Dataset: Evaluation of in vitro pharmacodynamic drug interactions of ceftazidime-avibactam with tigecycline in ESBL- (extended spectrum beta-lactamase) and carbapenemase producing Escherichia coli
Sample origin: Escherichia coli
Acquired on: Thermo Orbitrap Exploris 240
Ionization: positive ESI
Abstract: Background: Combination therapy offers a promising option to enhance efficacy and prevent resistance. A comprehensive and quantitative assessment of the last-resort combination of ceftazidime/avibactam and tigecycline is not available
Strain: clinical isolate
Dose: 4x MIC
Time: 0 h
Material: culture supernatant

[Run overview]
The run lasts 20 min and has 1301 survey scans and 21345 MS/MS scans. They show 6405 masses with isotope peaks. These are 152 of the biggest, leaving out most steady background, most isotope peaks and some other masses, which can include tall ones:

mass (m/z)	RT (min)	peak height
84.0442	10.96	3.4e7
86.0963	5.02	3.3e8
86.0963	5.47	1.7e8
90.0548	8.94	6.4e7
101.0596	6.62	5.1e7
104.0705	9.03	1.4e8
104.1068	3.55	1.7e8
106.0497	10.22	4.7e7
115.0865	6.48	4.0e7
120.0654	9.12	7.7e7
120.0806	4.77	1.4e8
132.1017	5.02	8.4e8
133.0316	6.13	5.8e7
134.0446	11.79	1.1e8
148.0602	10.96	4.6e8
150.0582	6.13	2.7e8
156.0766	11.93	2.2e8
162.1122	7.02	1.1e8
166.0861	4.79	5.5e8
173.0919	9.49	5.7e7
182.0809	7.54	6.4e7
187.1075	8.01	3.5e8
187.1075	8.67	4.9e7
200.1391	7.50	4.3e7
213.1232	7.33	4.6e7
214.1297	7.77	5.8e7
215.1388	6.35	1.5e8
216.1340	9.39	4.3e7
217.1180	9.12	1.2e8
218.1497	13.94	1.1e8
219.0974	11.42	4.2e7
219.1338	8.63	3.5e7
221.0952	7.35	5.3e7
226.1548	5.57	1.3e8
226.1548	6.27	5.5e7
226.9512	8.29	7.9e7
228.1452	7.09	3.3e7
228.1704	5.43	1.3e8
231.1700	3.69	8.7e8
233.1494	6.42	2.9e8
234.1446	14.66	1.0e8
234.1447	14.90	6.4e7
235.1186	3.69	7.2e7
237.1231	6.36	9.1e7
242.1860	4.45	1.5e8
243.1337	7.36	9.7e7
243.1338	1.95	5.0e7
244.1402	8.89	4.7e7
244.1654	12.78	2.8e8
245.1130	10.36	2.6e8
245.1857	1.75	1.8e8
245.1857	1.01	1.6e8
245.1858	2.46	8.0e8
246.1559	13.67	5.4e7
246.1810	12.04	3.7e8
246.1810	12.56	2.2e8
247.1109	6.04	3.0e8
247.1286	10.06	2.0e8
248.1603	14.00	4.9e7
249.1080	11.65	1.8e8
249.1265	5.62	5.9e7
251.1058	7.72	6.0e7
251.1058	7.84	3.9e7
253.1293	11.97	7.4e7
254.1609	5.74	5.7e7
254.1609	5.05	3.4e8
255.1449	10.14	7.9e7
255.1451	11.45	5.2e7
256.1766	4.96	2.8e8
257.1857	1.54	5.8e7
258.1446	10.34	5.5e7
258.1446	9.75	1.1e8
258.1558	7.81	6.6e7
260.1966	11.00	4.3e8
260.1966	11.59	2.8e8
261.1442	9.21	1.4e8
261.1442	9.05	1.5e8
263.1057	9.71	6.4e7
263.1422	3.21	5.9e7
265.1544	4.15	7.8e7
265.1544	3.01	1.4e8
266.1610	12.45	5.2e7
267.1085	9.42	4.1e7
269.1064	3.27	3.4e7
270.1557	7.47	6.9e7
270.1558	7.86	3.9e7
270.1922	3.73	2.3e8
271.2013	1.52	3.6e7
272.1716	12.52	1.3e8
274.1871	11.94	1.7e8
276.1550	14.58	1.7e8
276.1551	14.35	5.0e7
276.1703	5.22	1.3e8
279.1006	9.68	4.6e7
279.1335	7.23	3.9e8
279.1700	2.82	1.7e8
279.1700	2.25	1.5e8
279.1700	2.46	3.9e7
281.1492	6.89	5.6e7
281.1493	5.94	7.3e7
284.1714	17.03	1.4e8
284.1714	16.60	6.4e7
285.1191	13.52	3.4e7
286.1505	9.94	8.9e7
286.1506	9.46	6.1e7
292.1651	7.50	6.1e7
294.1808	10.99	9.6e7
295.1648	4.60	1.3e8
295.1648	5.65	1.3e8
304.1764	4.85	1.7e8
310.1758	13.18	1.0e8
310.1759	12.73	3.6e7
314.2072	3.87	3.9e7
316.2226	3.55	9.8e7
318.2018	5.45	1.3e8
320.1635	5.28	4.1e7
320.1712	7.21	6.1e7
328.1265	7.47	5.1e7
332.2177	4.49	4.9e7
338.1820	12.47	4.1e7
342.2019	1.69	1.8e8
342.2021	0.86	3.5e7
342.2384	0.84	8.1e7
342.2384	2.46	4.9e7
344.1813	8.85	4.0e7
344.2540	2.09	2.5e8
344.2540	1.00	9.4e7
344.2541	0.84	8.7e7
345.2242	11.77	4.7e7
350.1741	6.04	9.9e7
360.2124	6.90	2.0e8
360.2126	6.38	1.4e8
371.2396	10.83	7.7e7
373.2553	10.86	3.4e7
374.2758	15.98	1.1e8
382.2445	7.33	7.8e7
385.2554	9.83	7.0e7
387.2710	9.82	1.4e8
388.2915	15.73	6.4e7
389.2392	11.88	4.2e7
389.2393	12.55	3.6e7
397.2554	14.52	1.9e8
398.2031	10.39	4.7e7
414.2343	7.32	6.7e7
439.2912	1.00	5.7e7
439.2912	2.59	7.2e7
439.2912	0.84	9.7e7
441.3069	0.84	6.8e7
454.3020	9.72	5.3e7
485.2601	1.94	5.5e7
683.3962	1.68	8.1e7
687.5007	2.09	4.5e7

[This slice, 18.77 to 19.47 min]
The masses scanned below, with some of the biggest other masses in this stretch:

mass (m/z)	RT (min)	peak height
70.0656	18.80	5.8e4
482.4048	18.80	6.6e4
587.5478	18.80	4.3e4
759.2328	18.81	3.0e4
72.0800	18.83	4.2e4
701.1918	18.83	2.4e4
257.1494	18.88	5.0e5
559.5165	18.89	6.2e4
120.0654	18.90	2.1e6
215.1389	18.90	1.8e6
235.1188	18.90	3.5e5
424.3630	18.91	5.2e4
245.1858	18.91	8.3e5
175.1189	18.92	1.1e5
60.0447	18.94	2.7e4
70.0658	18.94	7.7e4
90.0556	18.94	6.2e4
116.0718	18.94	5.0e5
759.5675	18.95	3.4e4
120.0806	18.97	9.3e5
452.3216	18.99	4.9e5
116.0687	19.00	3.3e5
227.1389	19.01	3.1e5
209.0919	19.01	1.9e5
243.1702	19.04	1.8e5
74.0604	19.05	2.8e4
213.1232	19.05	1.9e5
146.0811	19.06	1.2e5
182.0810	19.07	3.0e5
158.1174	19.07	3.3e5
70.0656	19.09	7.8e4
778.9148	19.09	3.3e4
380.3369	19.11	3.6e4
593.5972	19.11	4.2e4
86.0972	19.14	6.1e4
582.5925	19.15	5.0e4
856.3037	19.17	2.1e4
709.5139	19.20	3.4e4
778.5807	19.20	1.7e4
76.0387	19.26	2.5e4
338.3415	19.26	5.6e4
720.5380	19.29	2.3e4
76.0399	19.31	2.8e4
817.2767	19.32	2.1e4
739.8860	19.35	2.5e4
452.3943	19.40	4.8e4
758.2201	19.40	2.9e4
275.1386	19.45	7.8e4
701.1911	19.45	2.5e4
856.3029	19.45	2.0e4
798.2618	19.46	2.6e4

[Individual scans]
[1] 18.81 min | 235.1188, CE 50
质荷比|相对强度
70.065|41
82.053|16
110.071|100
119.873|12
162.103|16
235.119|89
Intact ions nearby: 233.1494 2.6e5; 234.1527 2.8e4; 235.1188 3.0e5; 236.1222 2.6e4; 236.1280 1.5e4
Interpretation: [M+H]+ of C11H14N4O2, probably Cyclo(his-pro), O=C1C(Cc2cnc[nH]2)N=C(O)C2CCCN12.
Chance of each structure for C11H14N4O2 [M+H]+:
- 85% Cyclo(his-pro), O=C1C(Cc2cnc[nH]2)N=C(O)C2CCCN12
- 15% not listed
Peak assignments:
- m/z 235.119 C11H15N4O2+ (precursor)
- m/z 162.103 C9H12N3+
- m/z 110.071 C5H8N3+ histidine immonium
- m/z 70.065 C4H8N+ pyrrolinium (proline/pyrrolidine immonium)

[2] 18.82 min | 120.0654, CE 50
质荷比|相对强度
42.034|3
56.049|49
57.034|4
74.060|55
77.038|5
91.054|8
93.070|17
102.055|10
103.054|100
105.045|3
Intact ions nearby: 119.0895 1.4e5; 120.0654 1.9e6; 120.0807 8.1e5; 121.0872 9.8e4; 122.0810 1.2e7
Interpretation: The ion is C4H10NO3+.

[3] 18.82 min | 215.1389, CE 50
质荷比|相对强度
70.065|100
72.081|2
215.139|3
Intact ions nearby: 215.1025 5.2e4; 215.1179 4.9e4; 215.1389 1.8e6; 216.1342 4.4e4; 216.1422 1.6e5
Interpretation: [M+H]+ of C10H18N2O3; a weak lead is H-Pro-Val-OH, CC(C)C(NC(=O)C1CCCN1)C(=O)O or something close to it.
Chance of each structure for C10H18N2O3 [M+H]+:
- 36% H-Pro-Val-OH, CC(C)C(NC(=O)C1CCCN1)C(=O)O
- 64% not listed
Peak assignments:
- m/z 215.139 C10H19N2O3+ (precursor)
- m/z 70.065 C4H8N+

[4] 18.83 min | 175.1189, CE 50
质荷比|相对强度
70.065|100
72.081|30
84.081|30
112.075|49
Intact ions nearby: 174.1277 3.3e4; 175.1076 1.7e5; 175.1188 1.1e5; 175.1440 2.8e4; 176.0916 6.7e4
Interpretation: [M+H]+ of C6H14N4O2, probably Arginine, NC(N)=NCCCC(N)C(=O)O. The spectrum may be mixed.
Chance of each structure for C6H14N4O2 [M+H]+:
- 74% Arginine, NC(N)=NCCCC(N)C(=O)O
- 26% not listed
Peak assignments:
- m/z 84.081 C5H10N+
- m/z 72.081 C4H10N+
- m/z 70.065 C4H8N+

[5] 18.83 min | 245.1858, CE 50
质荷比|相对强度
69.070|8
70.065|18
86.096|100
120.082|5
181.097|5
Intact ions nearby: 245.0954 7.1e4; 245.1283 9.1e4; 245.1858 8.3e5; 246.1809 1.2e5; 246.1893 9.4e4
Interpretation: [M+H]+ of C12H24N2O3; a weak lead is H-Leu-Ile-OH, CCC(C)C(NC(=O)C(N)CC(C)C)C(=O)O or something close to it.
Peak assignments:
- m/z 120.082 C8H10N+
- m/z 86.096 C5H12N+
- m/z 70.065 C4H8N+
- m/z 69.070 C5H9+

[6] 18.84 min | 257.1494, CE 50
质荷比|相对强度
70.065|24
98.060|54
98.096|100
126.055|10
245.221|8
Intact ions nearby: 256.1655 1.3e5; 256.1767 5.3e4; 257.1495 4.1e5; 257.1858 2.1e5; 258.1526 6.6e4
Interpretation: Ion C12H21N2O4+, likely [M+H]+ of C12H20N2O4; structure open.
Chance of each structure for C12H20N2O4 [M+H]+:
- 10% CCC(C)C(NC(=O)CN1CCCC1=O)C(=O)O
- 6% CC(C)CC(NC(=O)C1CCCN1C=O)C(=O)O (in silico)
- 5% CCC(C)C(NC(=O)C1CCCN1C=O)C(=O)O (in silico)
- 3% CC(C)CC(NC(=O)CN1CCCC1=O)C(=O)O
- 76% not listed
Peak assignments:
- m/z 126.055 C6H8NO2+
- m/z 98.096 C6H12N+
- m/z 98.060 C5H8NO+
- m/z 70.065 C4H8N+

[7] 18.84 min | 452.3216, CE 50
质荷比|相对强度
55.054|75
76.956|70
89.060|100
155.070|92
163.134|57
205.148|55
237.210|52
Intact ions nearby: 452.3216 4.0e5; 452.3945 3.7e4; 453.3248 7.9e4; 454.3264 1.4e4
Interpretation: Tentative composition C22H46NO8+.
Peak assignments:
- m/z 155.070 C8H11O3+
- m/z 89.060 C4H9O2+
- m/z 55.054 C4H7+

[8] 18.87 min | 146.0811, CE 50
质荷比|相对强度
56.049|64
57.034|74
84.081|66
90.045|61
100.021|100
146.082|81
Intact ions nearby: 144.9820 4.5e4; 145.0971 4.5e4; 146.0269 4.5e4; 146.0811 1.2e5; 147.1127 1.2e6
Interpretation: Ion C6H12NO3+, likely [M+H]+ of C6H11NO3; structure open.
Chance of each structure for C6H11NO3 [M+H]+:
- 4% 2-(ethylideneamino)-3-hydroxybutanoic acid, CC=NC(C(=O)O)C(C)O
- 4% CC(O)C(=O)NCC1CO1 (in silico)
- 3% 4-hydroxypiperidine-1-carboxylic acid, O=C(O)N1CCC(O)CC1
- 89% not listed
Peak assignments:
- m/z 146.082 C6H12NO3+ (precursor)
- m/z 84.081 C5H10N+
- m/z 57.034 C3H5O+
- m/z 56.049 C3H6N+

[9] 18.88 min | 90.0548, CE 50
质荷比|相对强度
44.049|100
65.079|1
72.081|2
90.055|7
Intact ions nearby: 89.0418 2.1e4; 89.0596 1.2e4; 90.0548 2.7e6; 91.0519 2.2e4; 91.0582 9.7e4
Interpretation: Ion C3H8NO2+, likely [M+H]+ of C3H7NO2; structure open.
Chance of each structure for C3H7NO2 [M+H]+:
- 34% Alanine, CC(N)C(=O)O
- 66% not listed
Peak assignments:
- m/z 90.055 C3H8NO2+ (precursor)
- m/z 44.049 C2H6N+

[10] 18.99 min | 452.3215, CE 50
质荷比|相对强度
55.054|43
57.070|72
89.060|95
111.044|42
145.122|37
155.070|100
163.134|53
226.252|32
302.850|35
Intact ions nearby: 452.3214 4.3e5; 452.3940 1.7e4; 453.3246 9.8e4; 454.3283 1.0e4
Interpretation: The ion is C22H46NO8+.
Peak assignments:
- m/z 226.252 C15H32N+
- m/z 163.134 C8H19O3+
- m/z 155.070 C8H11O3+
- m/z 145.122 C8H17O2+
- m/z 111.044 C6H7O2+
- m/z 89.060 C4H9O2+
- m/z 57.070 C4H9+
- m/z 55.054 C4H7+

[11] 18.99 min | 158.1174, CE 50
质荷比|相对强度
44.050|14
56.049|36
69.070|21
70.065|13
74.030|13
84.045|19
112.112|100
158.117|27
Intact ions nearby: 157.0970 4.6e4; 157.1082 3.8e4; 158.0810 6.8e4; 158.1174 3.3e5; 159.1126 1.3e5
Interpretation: Ion C8H16NO2+, likely [M+H]+ of C8H15NO2; structure open.
Chance of each structure for C8H15NO2 [M+H]+:
- 19% 2-(ethenylamino)-4-methylpentanoic acid, C=CNC(CC(C)C)C(=O)O
- 9% 2-methyl-4-(2-methylpropyl)-1,3-oxazolidin-5-one, CC(C)CC1NC(C)OC1=O
- 6% 2-(pentylideneamino)propanoic acid, CCCCC=NC(C)C(=O)O
- 5% C=CNC(C(=O)O)C(C)CC (in silico)
- 61% not listed
Peak assignments:
- m/z 158.117 C8H16NO2+ (precursor)
- m/z 112.112 C7H14N+
- m/z 84.045 C4H6NO+
- m/z 70.065 C4H8N+
- m/z 69.070 C5H9+
- m/z 56.049 C3H6N+
- m/z 44.050 C2H6N+

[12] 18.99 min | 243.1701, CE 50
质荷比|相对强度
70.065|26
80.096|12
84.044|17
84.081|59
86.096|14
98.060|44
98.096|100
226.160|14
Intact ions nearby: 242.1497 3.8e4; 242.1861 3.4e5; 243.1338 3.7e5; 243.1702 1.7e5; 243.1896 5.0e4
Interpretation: The ion is C12H23N2O3+.
Peak assignments:
- m/z 98.096 C6H12N+
- m/z 98.060 C5H8NO+
- m/z 86.096 C5H12N+
- m/z 84.081 C5H10N+
- m/z 84.044 C4H6NO+
- m/z 70.065 C4H8N+

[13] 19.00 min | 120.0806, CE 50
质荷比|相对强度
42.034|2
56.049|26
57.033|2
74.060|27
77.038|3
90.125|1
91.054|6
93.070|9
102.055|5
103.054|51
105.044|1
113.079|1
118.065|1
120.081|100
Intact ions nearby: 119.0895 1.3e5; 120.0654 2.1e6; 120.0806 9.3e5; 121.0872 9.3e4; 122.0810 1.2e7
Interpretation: The ion is C8H10N+. May be an in-source fragment.
Peak assignments:
- m/z 120.081 C8H10N+ (precursor)
- m/z 103.054 C8H7+
- m/z 93.070 C7H9+
- m/z 91.054 C7H7+
- m/z 77.038 C6H5+
- m/z 56.049 C3H6N+

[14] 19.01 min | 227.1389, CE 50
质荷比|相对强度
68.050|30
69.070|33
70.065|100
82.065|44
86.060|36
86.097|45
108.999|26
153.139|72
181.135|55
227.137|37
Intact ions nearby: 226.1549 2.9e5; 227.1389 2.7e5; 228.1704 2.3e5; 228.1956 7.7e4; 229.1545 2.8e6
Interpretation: Ion C11H19N2O3+, likely [M+H]+ of C11H18N2O3; structure open. Class: Carboxylic acids and derivatives.
Peak assignments:
- m/z 227.137 C11H19N2O3+ (precursor)
- m/z 153.139 C9H17N2+
- m/z 86.097 C5H12N+
- m/z 86.060 C4H8NO+
- m/z 82.065 C5H8N+
- m/z 70.065 C4H8N+
- m/z 69.070 C5H9+
- m/z 68.050 C4H6N+

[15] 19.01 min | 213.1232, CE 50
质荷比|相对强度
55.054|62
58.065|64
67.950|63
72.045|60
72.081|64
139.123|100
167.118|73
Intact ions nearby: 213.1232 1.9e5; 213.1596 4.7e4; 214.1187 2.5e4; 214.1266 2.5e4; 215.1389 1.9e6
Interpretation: Ion C10H17N2O3+, likely [M+H]+ of C10H16N2O3; structure open. Class: Carboxylic acids and derivatives.
Peak assignments:
- m/z 167.118 C9H15N2O+
- m/z 139.123 C8H15N2+
- m/z 72.081 C4H10N+
- m/z 72.045 C3H6NO+
- m/z 58.065 C3H8N+
- m/z 55.054 C4H7+

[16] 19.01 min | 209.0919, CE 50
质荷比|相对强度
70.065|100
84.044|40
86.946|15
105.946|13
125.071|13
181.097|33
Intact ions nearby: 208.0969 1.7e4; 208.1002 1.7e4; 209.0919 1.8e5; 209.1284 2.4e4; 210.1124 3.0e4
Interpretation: The ion is C10H13N2O3+.
Chance of each structure:
- 21% 1,7-diazatricyclo[7.3.0.03,7]dodecane-2,6,8-trione, O=C1C2CCC(=O)N2C(=O)C2CCCN12 as [M+H]+
- 10% Cyclo(Pro-Glu), O=C(O)CCC1NC(=O)C2CCCN2C1=O as [M+H-H2O]+
- 6% PyroGlu-Pro, O=C1CCC(C(=O)N2CCCC2C(=O)O)N1 as [M+H-H2O]+
- 63% not listed
Peak assignments:
- m/z 181.097 C9H13N2O2+
- m/z 125.071 C6H9N2O+
- m/z 84.044 C4H6NO+
- m/z 70.065 C4H8N+

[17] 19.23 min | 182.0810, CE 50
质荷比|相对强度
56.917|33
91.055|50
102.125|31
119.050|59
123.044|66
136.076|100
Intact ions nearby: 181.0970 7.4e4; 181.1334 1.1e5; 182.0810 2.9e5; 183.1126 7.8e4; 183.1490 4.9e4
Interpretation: [M+H]+ of C9H11NO3, probably Tyrosine, NC(Cc1ccc(O)cc1)C(=O)O. Class: Carboxylic acids and derivatives.
Chance of each structure for C9H11NO3 [M+H]+:
- 89% Tyrosine, NC(Cc1ccc(O)cc1)C(=O)O
- 11% not listed
Peak assignments:
- m/z 136.076 C8H10NO+ tyrosine immonium
- m/z 123.044 C7H7O2+
- m/z 119.050 C8H7O+
- m/z 91.055 C7H7+ benzyl/tropylium

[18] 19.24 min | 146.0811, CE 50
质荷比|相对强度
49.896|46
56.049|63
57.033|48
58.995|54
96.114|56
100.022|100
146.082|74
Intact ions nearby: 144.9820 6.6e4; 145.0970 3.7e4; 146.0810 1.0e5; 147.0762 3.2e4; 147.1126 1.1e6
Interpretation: Tentative composition C6H12NO3+.

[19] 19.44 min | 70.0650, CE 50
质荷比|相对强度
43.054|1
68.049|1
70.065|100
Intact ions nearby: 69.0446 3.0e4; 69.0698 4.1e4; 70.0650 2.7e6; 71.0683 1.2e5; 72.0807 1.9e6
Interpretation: The ion is C4H8N+.
Peak assignments:
- m/z 70.065 C4H8N+ (precursor)
- m/z 43.054 C3H7+

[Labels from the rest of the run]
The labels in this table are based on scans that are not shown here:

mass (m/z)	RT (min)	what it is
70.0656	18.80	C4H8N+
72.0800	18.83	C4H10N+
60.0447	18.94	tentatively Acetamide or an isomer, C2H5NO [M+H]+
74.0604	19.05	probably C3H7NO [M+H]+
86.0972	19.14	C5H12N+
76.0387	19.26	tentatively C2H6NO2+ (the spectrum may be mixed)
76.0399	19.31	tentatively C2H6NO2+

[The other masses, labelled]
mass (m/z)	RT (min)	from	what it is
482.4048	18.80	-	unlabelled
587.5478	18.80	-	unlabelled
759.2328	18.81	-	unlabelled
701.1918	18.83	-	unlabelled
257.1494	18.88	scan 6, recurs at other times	probably C12H20N2O4 [M+H]+ (perhaps background, or a peak's tail)
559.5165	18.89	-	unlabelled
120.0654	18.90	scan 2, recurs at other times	probably C4H10NO3+ (perhaps background, or a peak's tail)
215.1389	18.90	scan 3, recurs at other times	tentatively H-Pro-Val-OH or an isomer, C10H18N2O3 [M+H]+ (perhaps background, or a peak's tail)
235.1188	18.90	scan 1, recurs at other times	likely Cyclo(his-pro), C11H14N4O2 [M+H]+ (perhaps background, or a peak's tail)
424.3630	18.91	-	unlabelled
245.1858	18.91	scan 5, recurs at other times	tentatively H-Leu-Ile-OH or an isomer, C12H24N2O3 [M+H]+ (perhaps background, or a peak's tail)
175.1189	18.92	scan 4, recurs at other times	likely Arginine, C6H14N4O2 [M+H]+ (the spectrum may be mixed) (perhaps background, or a peak's tail)
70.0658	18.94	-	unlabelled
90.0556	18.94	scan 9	probably C3H7NO2 [M+H]+
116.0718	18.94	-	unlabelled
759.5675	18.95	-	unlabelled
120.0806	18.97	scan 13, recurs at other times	C8H10N+ (perhaps background, or a peak's tail)
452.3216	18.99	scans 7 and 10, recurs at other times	tentatively C22H46NO8+ (perhaps background, or a peak's tail)
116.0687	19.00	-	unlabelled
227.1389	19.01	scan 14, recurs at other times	probably C11H18N2O3 [M+H]+ (perhaps background, or a peak's tail)
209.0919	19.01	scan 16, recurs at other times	C10H13N2O3+ (perhaps background, or a peak's tail)
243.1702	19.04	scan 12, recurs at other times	C12H23N2O3+ (perhaps background, or a peak's tail)
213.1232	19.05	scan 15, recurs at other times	probably C10H16N2O3 [M+H]+ (perhaps background, or a peak's tail)
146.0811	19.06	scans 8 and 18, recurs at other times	probably C6H11NO3 [M+H]+ (perhaps background, or a peak's tail)
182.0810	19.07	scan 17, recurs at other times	likely Tyrosine, C9H11NO3 [M+H]+ (perhaps background, or a peak's tail)
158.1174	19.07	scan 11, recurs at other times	probably C8H15NO2 [M+H]+ (perhaps background, or a peak's tail)
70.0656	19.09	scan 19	C4H8N+
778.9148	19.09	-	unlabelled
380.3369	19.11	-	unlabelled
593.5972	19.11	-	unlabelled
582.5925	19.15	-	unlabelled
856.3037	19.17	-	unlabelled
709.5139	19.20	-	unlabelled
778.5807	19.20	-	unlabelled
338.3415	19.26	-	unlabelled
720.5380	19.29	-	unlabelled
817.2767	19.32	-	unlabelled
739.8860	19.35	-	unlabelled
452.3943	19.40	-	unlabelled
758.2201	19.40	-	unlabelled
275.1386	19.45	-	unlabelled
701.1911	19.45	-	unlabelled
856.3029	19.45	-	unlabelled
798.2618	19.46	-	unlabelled